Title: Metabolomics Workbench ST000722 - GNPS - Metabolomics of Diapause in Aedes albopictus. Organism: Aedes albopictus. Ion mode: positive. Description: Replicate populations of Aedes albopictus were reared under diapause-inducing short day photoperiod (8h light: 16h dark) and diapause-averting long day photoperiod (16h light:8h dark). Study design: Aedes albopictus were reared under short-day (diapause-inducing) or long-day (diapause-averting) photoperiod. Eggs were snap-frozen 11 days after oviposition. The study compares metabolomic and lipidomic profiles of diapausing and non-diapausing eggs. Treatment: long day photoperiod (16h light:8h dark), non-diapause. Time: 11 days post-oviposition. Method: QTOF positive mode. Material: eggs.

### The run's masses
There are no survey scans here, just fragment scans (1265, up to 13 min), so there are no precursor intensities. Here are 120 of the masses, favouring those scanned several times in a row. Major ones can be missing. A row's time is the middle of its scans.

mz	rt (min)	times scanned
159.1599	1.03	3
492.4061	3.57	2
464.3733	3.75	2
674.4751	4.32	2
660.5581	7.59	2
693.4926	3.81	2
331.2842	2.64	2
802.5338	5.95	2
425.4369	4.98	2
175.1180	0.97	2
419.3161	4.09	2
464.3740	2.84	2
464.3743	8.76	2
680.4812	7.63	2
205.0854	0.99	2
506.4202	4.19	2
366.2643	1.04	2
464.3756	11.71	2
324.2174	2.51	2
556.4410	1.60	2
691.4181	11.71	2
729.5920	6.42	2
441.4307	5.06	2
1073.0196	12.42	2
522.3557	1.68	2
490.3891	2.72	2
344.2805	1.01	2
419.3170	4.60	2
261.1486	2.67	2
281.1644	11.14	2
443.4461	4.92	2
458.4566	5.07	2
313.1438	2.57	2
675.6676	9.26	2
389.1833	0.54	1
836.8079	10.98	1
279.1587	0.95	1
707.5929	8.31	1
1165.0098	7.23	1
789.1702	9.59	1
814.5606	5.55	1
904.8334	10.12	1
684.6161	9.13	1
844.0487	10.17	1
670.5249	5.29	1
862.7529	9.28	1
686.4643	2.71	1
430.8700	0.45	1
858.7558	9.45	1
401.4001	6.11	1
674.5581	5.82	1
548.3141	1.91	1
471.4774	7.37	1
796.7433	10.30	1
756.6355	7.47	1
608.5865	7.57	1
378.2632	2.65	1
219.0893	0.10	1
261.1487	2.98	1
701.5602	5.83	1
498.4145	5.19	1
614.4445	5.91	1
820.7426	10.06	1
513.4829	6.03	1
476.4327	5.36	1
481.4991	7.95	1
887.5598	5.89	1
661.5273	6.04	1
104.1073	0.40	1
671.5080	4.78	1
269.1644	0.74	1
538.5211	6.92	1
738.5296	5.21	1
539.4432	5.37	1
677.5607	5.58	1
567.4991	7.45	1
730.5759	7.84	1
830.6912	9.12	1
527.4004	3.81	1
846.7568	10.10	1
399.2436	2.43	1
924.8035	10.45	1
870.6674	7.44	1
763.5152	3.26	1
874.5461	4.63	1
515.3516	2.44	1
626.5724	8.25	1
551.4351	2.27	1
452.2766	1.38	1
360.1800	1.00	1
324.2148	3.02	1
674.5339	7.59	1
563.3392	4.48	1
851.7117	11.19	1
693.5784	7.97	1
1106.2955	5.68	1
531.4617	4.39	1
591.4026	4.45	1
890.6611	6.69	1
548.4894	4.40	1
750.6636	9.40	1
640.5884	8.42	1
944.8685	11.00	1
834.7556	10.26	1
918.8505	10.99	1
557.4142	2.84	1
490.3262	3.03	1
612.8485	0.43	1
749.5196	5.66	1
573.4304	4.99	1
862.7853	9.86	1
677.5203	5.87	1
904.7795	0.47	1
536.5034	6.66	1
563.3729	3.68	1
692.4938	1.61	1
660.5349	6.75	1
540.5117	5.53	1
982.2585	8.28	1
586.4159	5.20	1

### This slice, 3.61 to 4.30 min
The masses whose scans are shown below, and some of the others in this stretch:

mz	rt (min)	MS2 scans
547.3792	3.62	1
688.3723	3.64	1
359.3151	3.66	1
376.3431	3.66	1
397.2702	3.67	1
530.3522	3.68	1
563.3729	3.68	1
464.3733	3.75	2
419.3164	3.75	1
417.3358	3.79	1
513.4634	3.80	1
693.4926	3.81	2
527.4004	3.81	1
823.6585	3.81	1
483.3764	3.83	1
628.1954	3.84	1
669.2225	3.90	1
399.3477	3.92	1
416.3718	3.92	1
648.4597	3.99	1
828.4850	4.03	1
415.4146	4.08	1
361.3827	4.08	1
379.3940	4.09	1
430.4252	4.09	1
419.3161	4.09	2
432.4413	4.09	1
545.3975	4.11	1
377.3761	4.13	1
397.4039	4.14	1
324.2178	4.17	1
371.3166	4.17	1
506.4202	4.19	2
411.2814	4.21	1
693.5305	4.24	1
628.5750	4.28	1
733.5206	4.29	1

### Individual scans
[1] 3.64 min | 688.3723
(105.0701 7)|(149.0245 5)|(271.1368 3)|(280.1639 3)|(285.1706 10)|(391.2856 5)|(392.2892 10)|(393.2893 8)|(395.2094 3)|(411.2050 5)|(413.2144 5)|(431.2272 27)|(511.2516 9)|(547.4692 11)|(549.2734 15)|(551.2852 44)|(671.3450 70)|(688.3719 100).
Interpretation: Neutral losses: NH3 to 671.3450. By mass alone: 105.0701 C8H9+. Tentative formulas, best first: C32H59NNaO11S+ 0.17.

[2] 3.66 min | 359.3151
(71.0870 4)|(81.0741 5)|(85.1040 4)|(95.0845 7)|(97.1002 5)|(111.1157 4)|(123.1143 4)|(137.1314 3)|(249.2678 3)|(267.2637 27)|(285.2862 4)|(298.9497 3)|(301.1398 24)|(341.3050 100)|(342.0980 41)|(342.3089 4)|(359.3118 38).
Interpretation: A weak lead: MG 18:0, C21H42O4, [M+H]+. This scan alone may not settle the call. Confidence 0.65.
Assigned peaks: m/z 95.0845 C7H11+; m/z 97.1002 C7H13+; m/z 341.3050 C21H41O3+; m/z 359.3118 C21H43O4+ (precursor)

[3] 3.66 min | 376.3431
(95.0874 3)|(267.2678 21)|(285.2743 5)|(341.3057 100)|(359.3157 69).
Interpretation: Comes out with scan 2, and together they fit one molecule, C21H42O4, as [M+H]+ there and [M+NH4]+ here. The ion is then C21H46NO4+.
Assigned peaks: m/z 267.2678 C18H35O+; m/z 341.3057 C21H41O3+; m/z 359.3157 C21H43O4+

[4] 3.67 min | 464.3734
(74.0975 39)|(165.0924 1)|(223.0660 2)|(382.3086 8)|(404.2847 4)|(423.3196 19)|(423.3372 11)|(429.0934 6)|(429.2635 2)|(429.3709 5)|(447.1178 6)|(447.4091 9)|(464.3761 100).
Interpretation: Ion formula probably C28H50NO4+. This scan alone may not settle the call.

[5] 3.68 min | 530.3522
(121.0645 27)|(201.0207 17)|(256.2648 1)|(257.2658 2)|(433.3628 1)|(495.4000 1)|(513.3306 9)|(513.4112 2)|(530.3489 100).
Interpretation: Ion C28H52NO6S+, likely [M+NH4]+ of C28H48O6S; structure open. Confidence 0.95. Likely class: Organic sulfuric acids and derivatives.
Assigned peaks: m/z 121.0645 C8H9O+; m/z 201.0207 C8H9O4S+; m/z 256.2648 C16H34NO+; m/z 530.3489 C28H52NO6S+ (precursor)
Possible structures for C28H48O6S [M+NH4]+ (probability): CCCCCCCCCCCCCCCCCCCC(=O)OCCc1ccc(OS(=O)(=O)O)cc1 (in silico): 0.21; something else: 0.79

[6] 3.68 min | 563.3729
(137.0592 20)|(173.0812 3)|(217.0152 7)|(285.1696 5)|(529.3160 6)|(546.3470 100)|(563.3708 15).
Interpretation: Ion formula probably C28H55N2O7S+. Another ion of the same compound would help confirm this. Confidence 0.58.
Assigned peaks: m/z 137.0592 C8H9O2+; m/z 217.0152 C8H9O5S+; m/z 285.1696 C15H25O5+; m/z 546.3470 C28H52NO7S+; m/z 563.3708 C28H55N2O7S+ (precursor)

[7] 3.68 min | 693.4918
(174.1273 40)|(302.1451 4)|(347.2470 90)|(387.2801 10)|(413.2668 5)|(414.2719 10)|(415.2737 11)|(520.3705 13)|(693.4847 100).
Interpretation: Ion formula probably C48H61N4+. Confidence 0.71.
Assigned peaks: m/z 174.1273 C12H16N+; m/z 347.2470 C24H31N2+; m/z 387.2801 C27H35N2+; m/z 413.2668 C27H33N4+; m/z 520.3705 C36H46N3+; m/z 693.4847 C48H61N4+ (precursor)

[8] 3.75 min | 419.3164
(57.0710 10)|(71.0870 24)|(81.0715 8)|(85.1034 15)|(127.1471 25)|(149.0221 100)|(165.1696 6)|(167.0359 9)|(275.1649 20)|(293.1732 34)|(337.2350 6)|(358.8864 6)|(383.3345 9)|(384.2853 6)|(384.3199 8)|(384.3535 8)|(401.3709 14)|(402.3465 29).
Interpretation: By mass alone: 127.1471 C9H19+, 57.0710 C4H9+. Tentative formulas, best first: C26H43O4+ 0.45. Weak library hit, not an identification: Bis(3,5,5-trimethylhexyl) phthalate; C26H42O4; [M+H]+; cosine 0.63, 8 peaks.

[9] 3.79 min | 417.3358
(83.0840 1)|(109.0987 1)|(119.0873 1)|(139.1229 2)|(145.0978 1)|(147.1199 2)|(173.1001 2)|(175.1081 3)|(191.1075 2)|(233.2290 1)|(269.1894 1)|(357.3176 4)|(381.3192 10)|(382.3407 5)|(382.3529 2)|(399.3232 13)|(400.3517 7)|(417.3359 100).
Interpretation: Ion formula probably C27H45O3+.

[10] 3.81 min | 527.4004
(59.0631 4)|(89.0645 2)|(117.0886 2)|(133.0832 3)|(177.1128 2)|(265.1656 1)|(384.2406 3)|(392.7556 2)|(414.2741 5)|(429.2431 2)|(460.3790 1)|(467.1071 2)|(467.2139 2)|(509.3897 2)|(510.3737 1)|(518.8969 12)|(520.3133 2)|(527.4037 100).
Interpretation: Neutral losses: NH3 to 510.3737, H2O to 509.3897.

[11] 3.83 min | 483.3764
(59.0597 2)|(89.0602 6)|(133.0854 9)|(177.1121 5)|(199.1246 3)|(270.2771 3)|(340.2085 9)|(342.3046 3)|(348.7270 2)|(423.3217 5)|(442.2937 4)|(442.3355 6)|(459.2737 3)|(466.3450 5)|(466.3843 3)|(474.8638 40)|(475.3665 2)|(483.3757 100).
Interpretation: By mass alone: 89.0602 C4H9O2+, 59.0597 C2H7N2+.

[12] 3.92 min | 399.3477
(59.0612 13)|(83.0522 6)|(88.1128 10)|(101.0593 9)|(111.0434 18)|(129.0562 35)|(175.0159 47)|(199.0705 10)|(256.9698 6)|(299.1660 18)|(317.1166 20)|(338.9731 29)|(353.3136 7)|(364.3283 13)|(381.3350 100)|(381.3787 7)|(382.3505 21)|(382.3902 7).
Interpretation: Composition C24H47O4+; not identified further. Another ion of the same compound would help confirm this.

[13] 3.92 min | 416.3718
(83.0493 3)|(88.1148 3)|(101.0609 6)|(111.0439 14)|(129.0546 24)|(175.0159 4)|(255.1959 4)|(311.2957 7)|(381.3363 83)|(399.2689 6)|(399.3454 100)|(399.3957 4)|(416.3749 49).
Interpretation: Ion C24H50NO4+, likely [M+NH4]+ of C24H46O4; structure open. Confidence 0.97.
Assigned peaks: m/z 111.0439 C6H7O2+; m/z 129.0546 C6H9O3+; m/z 311.2957 C20H39O2+; m/z 381.3363 C24H45O3+; m/z 399.3454 C24H47O4+; m/z 416.3749 C24H50NO4+ (precursor)

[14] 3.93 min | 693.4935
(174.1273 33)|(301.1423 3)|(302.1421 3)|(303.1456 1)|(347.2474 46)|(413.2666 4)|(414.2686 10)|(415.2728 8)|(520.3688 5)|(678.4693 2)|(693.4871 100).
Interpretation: Ion formula probably C48H61N4+. Confidence 0.71.
Assigned peaks: m/z 174.1273 C12H16N+; m/z 301.1423 C19H17N4+; m/z 347.2474 C24H31N2+; m/z 413.2666 C27H33N4+; m/z 520.3688 C36H46N3+; m/z 693.4871 C48H61N4+ (precursor)

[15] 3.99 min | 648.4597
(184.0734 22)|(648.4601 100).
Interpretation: Lipid PC 26:1 (C34H66NO8P, [M+H]+); chains and positions are not fixed. Confidence 0.96.
Assigned peaks: m/z 184.0734 C5H15NO4P+; m/z 648.4601 C34H67NO8P+ (precursor)

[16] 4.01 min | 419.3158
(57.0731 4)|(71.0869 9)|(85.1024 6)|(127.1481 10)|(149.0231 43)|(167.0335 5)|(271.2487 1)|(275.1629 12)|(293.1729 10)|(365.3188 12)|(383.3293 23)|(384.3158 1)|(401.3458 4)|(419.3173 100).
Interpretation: [M+H]+ of C26H42O4; probably Diisononyl phthalate, CC(C)CCCCCCOC(=O)c1ccccc1C(=O)OCCCCCCC(C)C or a near isomer. Confidence 0.75. Likely class: Benzene and substituted derivatives.
Assigned peaks: m/z 127.1481 C9H19+; m/z 149.0231 C8H5O3+; m/z 167.0335 C8H7O4+; m/z 275.1629 C17H23O3+; m/z 293.1729 C17H25O4+; m/z 419.3173 C26H43O4+ (precursor)
Possible structures for C26H42O4 [M+H]+ (probability): Diisononyl phthalate, CC(C)CCCCCCOC(=O)c1ccccc1C(=O)OCCCCCCC(C)C: 0.40; Bis(3,5,5-trimethylhexyl) phthalate, CC(CCOC(=O)c1ccccc1C(=O)OCCC(C)CC(C)(C)C)CC(C)(C)C: 0.09; Dinonyl phthalate, CCCCCCCCCOC(=O)c1ccccc1C(=O)OCCCCCCCCC: 0.05; something else: 0.46

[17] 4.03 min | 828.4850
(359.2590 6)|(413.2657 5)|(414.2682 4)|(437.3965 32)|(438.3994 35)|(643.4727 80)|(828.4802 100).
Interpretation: Level 3: PS 40:10 | C46H70NO10P | [M+H]+. Sum composition; the individual chains are not resolved.
Assigned peaks: m/z 359.2590 C23H35O3+; m/z 437.3965 C28H53O3+; m/z 828.4802 C46H71NO10P+ (precursor)

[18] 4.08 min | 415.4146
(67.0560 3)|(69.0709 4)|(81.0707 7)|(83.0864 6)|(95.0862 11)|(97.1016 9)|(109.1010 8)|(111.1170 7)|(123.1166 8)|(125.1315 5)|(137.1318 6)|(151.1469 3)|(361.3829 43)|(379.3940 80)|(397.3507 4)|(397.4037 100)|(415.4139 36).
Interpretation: Composition C26H55O3+; not identified further. Confidence 0.97. Likely class: Fatty Acyls.
Assigned peaks: m/z 69.0709 C5H9+; m/z 81.0707 C6H9+; m/z 83.0864 C6H11+; m/z 95.0862 C7H11+; m/z 97.1016 C7H13+; m/z 109.1010 C8H13+; m/z 111.1170 C8H15+; m/z 123.1166 C9H15+; m/z 125.1315 C9H17+; m/z 137.1318 C10H17+; m/z 361.3829 C26H49+; m/z 379.3940 C26H51O+; m/z 397.4037 C26H53O2+; m/z 415.4139 C26H55O3+ (precursor)

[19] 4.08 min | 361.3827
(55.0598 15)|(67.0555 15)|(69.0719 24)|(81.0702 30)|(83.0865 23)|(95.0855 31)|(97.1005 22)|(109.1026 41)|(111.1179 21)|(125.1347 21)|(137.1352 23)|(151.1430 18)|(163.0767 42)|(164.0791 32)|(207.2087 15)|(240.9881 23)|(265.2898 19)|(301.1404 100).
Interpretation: By mass alone: 111.1179 C8H15+, 97.1005 C7H13+, 95.0855 C7H11+, 83.0865 C6H11+, 81.0702 C6H9+.

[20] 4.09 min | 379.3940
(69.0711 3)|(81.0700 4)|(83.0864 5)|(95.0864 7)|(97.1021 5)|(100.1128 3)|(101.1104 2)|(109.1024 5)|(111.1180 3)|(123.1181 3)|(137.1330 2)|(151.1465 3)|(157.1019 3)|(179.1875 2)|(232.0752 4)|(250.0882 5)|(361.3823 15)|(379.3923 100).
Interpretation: Ion formula probably C26H51O+. Another ion of the same compound would help confirm this.

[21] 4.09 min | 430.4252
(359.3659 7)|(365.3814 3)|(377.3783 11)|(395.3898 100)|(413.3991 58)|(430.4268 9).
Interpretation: Composition C26H56NO3+; not identified further. Confidence 1.00. Likely class: Fatty Acyls.
Assigned peaks: m/z 359.3659 C26H47+; m/z 377.3783 C26H49O+; m/z 395.3898 C26H51O2+; m/z 413.3991 C26H53O3+; m/z 430.4268 C26H56NO3+ (precursor)

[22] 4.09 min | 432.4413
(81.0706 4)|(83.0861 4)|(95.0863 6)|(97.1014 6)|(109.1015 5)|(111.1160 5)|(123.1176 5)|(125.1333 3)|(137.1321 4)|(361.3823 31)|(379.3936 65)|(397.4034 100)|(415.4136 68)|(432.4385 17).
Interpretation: Ion C26H58NO3+, likely [M+NH4]+ of C26H54O3; structure open. Confidence 0.75.
Assigned peaks: m/z 95.0863 C7H11+; m/z 97.1014 C7H13+; m/z 109.1015 C8H13+; m/z 111.1160 C8H15+; m/z 123.1176 C9H15+; m/z 137.1321 C10H17+; m/z 361.3823 C26H49+; m/z 379.3936 C26H51O+; m/z 397.4034 C26H53O2+; m/z 415.4136 C26H55O3+; m/z 432.4385 C26H58NO3+ (precursor)
Possible structures for C26H54O3 [M+NH4]+ (probability): hexacosane-1,3,25-triol, CC(O)CCCCCCCCCCCCCCCCCCCCCC(O)CCO: 0.09; OCCCCCCCCCCCCCCCCCCCCCCCCC(O)CO (in silico): 0.05; something else: 0.86

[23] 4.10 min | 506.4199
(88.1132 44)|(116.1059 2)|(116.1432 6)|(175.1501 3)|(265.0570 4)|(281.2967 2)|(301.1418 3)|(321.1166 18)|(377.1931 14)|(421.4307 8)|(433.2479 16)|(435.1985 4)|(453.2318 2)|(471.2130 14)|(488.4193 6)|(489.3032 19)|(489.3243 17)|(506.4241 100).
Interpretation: By mass alone: 116.1432 C7H18N+, 88.1132 C5H14N+.

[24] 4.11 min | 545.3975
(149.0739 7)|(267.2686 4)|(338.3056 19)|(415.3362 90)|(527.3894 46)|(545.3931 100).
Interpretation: Ion C29H57N2O5S+, likely [M+H]+ of C29H56N2O5S; structure open. Confidence 0.94. Likely class: Fatty Acyls.
Assigned peaks: m/z 149.0739 C5H13N2OS+; m/z 338.3056 C21H40NO2+; m/z 527.3894 C29H55N2O4S+; m/z 545.3931 C29H57N2O5S+ (precursor)
Possible structures for C29H56N2O5S [M+H]+ (probability): CCCCCCCCCCCCCCCCCC(=O)SCCNC(=O)CCNC(=O)C(O)C(C)(C)CO (in silico): 0.17; something else: 0.83

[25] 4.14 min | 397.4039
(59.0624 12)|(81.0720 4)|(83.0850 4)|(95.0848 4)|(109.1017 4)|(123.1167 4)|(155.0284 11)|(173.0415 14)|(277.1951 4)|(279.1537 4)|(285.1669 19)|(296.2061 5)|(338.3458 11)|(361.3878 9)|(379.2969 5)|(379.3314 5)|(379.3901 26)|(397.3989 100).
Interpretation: Neutral losses: H2O to 379.3901. By mass alone: 123.1167 C9H15+, 109.1017 C8H13+, 83.0850 C6H11+.

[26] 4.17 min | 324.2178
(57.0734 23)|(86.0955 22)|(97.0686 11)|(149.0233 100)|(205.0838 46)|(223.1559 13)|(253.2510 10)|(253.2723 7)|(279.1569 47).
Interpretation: Ion formula probably C18H30NO4+. Possibly formed in the source. Confidence 0.75.
Assigned peaks: m/z 86.0955 C5H12N+; m/z 149.0233 C8H5O3+; m/z 223.1559 C13H21NO2+•; m/z 279.1569 C16H23O4+

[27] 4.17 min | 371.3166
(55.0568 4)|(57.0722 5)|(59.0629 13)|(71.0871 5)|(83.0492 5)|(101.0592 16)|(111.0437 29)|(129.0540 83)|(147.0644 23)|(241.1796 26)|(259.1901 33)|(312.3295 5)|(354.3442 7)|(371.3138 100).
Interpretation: Ion C22H43O4+, likely [M+H]+ of C22H42O4; structure open. Confidence 0.99. Likely class: Fatty Acyls.
Assigned peaks: m/z 83.0492 C5H7O+; m/z 101.0592 C5H9O2+; m/z 111.0437 C6H7O2+; m/z 129.0540 C6H9O3+; m/z 147.0644 C6H11O4+; m/z 241.1796 C14H25O3+; m/z 259.1901 C14H27O4+; m/z 371.3138 C22H43O4+ (precursor)

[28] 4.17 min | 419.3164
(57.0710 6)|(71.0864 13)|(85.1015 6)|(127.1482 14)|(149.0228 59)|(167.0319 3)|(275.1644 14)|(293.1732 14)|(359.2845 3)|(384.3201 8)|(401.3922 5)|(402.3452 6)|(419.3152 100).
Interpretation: [M+H]+ of C26H42O4; probably Diisononyl phthalate, CC(C)CCCCCCOC(=O)c1ccccc1C(=O)OCCCCCCC(C)C or a near isomer. Confidence 0.75. Likely class: Benzene and substituted derivatives.
Assigned peaks: m/z 57.0710 C4H9+; m/z 71.0864 C5H11+; m/z 85.1015 C6H13+; m/z 127.1482 C9H19+; m/z 149.0228 C8H5O3+; m/z 275.1644 C17H23O3+; m/z 293.1732 C17H25O4+; m/z 419.3152 C26H43O4+ (precursor)

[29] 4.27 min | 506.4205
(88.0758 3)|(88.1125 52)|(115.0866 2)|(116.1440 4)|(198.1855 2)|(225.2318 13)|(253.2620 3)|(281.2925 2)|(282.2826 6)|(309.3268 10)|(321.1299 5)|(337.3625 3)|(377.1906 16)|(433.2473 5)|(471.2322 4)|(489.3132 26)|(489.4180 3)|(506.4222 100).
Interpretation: By mass alone: 116.1440 C7H18N+, 88.1125 C5H14N+, 88.0758 C4H10NO+.

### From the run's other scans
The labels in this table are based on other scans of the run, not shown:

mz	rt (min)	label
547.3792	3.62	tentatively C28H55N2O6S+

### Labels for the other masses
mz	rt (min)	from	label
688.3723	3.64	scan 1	unknown
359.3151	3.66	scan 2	tentatively MG 18:0, C21H42O4 [M+H]+
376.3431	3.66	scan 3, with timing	probably [M+NH4]+ of the molecule that gives 359.3151 (tentatively MG 18:0)
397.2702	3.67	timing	probably [M+K]+ of the molecule that gives 359.3151 (tentatively MG 18:0)
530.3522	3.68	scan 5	probably C28H48O6S [M+NH4]+
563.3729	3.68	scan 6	tentatively C28H55N2O7S+
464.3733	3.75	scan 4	tentatively C28H50NO4+
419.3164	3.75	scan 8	unknown
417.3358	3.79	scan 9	tentatively C27H45O3+
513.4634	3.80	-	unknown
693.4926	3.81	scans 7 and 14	tentatively C48H61N4+
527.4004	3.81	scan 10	unknown
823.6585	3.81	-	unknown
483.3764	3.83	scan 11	unknown
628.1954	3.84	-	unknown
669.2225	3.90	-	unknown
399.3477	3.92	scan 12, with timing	probably [M+H]+ of the molecule that gives 416.3718 (C24H46O4)
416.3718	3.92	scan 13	probably C24H46O4 [M+NH4]+
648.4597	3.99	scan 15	PC 26:1, C34H66NO8P [M+H]+
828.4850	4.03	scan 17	PS 40:10, C46H70NO10P [M+H]+
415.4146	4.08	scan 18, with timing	probably [M+H]+ of the molecule that gives 432.4413 (C26H54O3)
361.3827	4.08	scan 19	unknown
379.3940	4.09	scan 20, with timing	probably [M+H-2H2O]+ of the molecule that gives 432.4413 (C26H54O3)
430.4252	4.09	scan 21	C26H56NO3+
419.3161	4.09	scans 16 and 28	likely Diisononyl phthalate or an isomer, C26H42O4 [M+H]+, usually a lab contaminant
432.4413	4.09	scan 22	probably C26H54O3 [M+NH4]+
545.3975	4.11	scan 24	probably C29H56N2O5S [M+H]+
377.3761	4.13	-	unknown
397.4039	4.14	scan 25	unknown
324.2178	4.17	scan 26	tentatively C18H30NO4+
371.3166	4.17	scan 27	probably C22H42O4 [M+H]+
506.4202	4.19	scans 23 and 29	unknown
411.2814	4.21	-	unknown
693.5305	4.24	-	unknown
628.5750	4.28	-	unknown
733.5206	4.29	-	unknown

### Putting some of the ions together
- At 3.66 min, 3 masses probably come from one molecule, tentatively MG 18:0 (C21H42O4): 359.3151 [M+H]+, 376.3431 [M+NH4]+ and 397.2702 [M+K]+.
- At 3.92 min, 2 masses probably come from one molecule, C24H46O4: 416.3718 [M+NH4]+ and 399.3477 [M+H]+.
- At 4.09 min, 3 masses probably come from one molecule, C26H54O3: 432.4413 [M+NH4]+, 415.4146 [M+H]+ and 379.3940 [M+H-2H2O]+.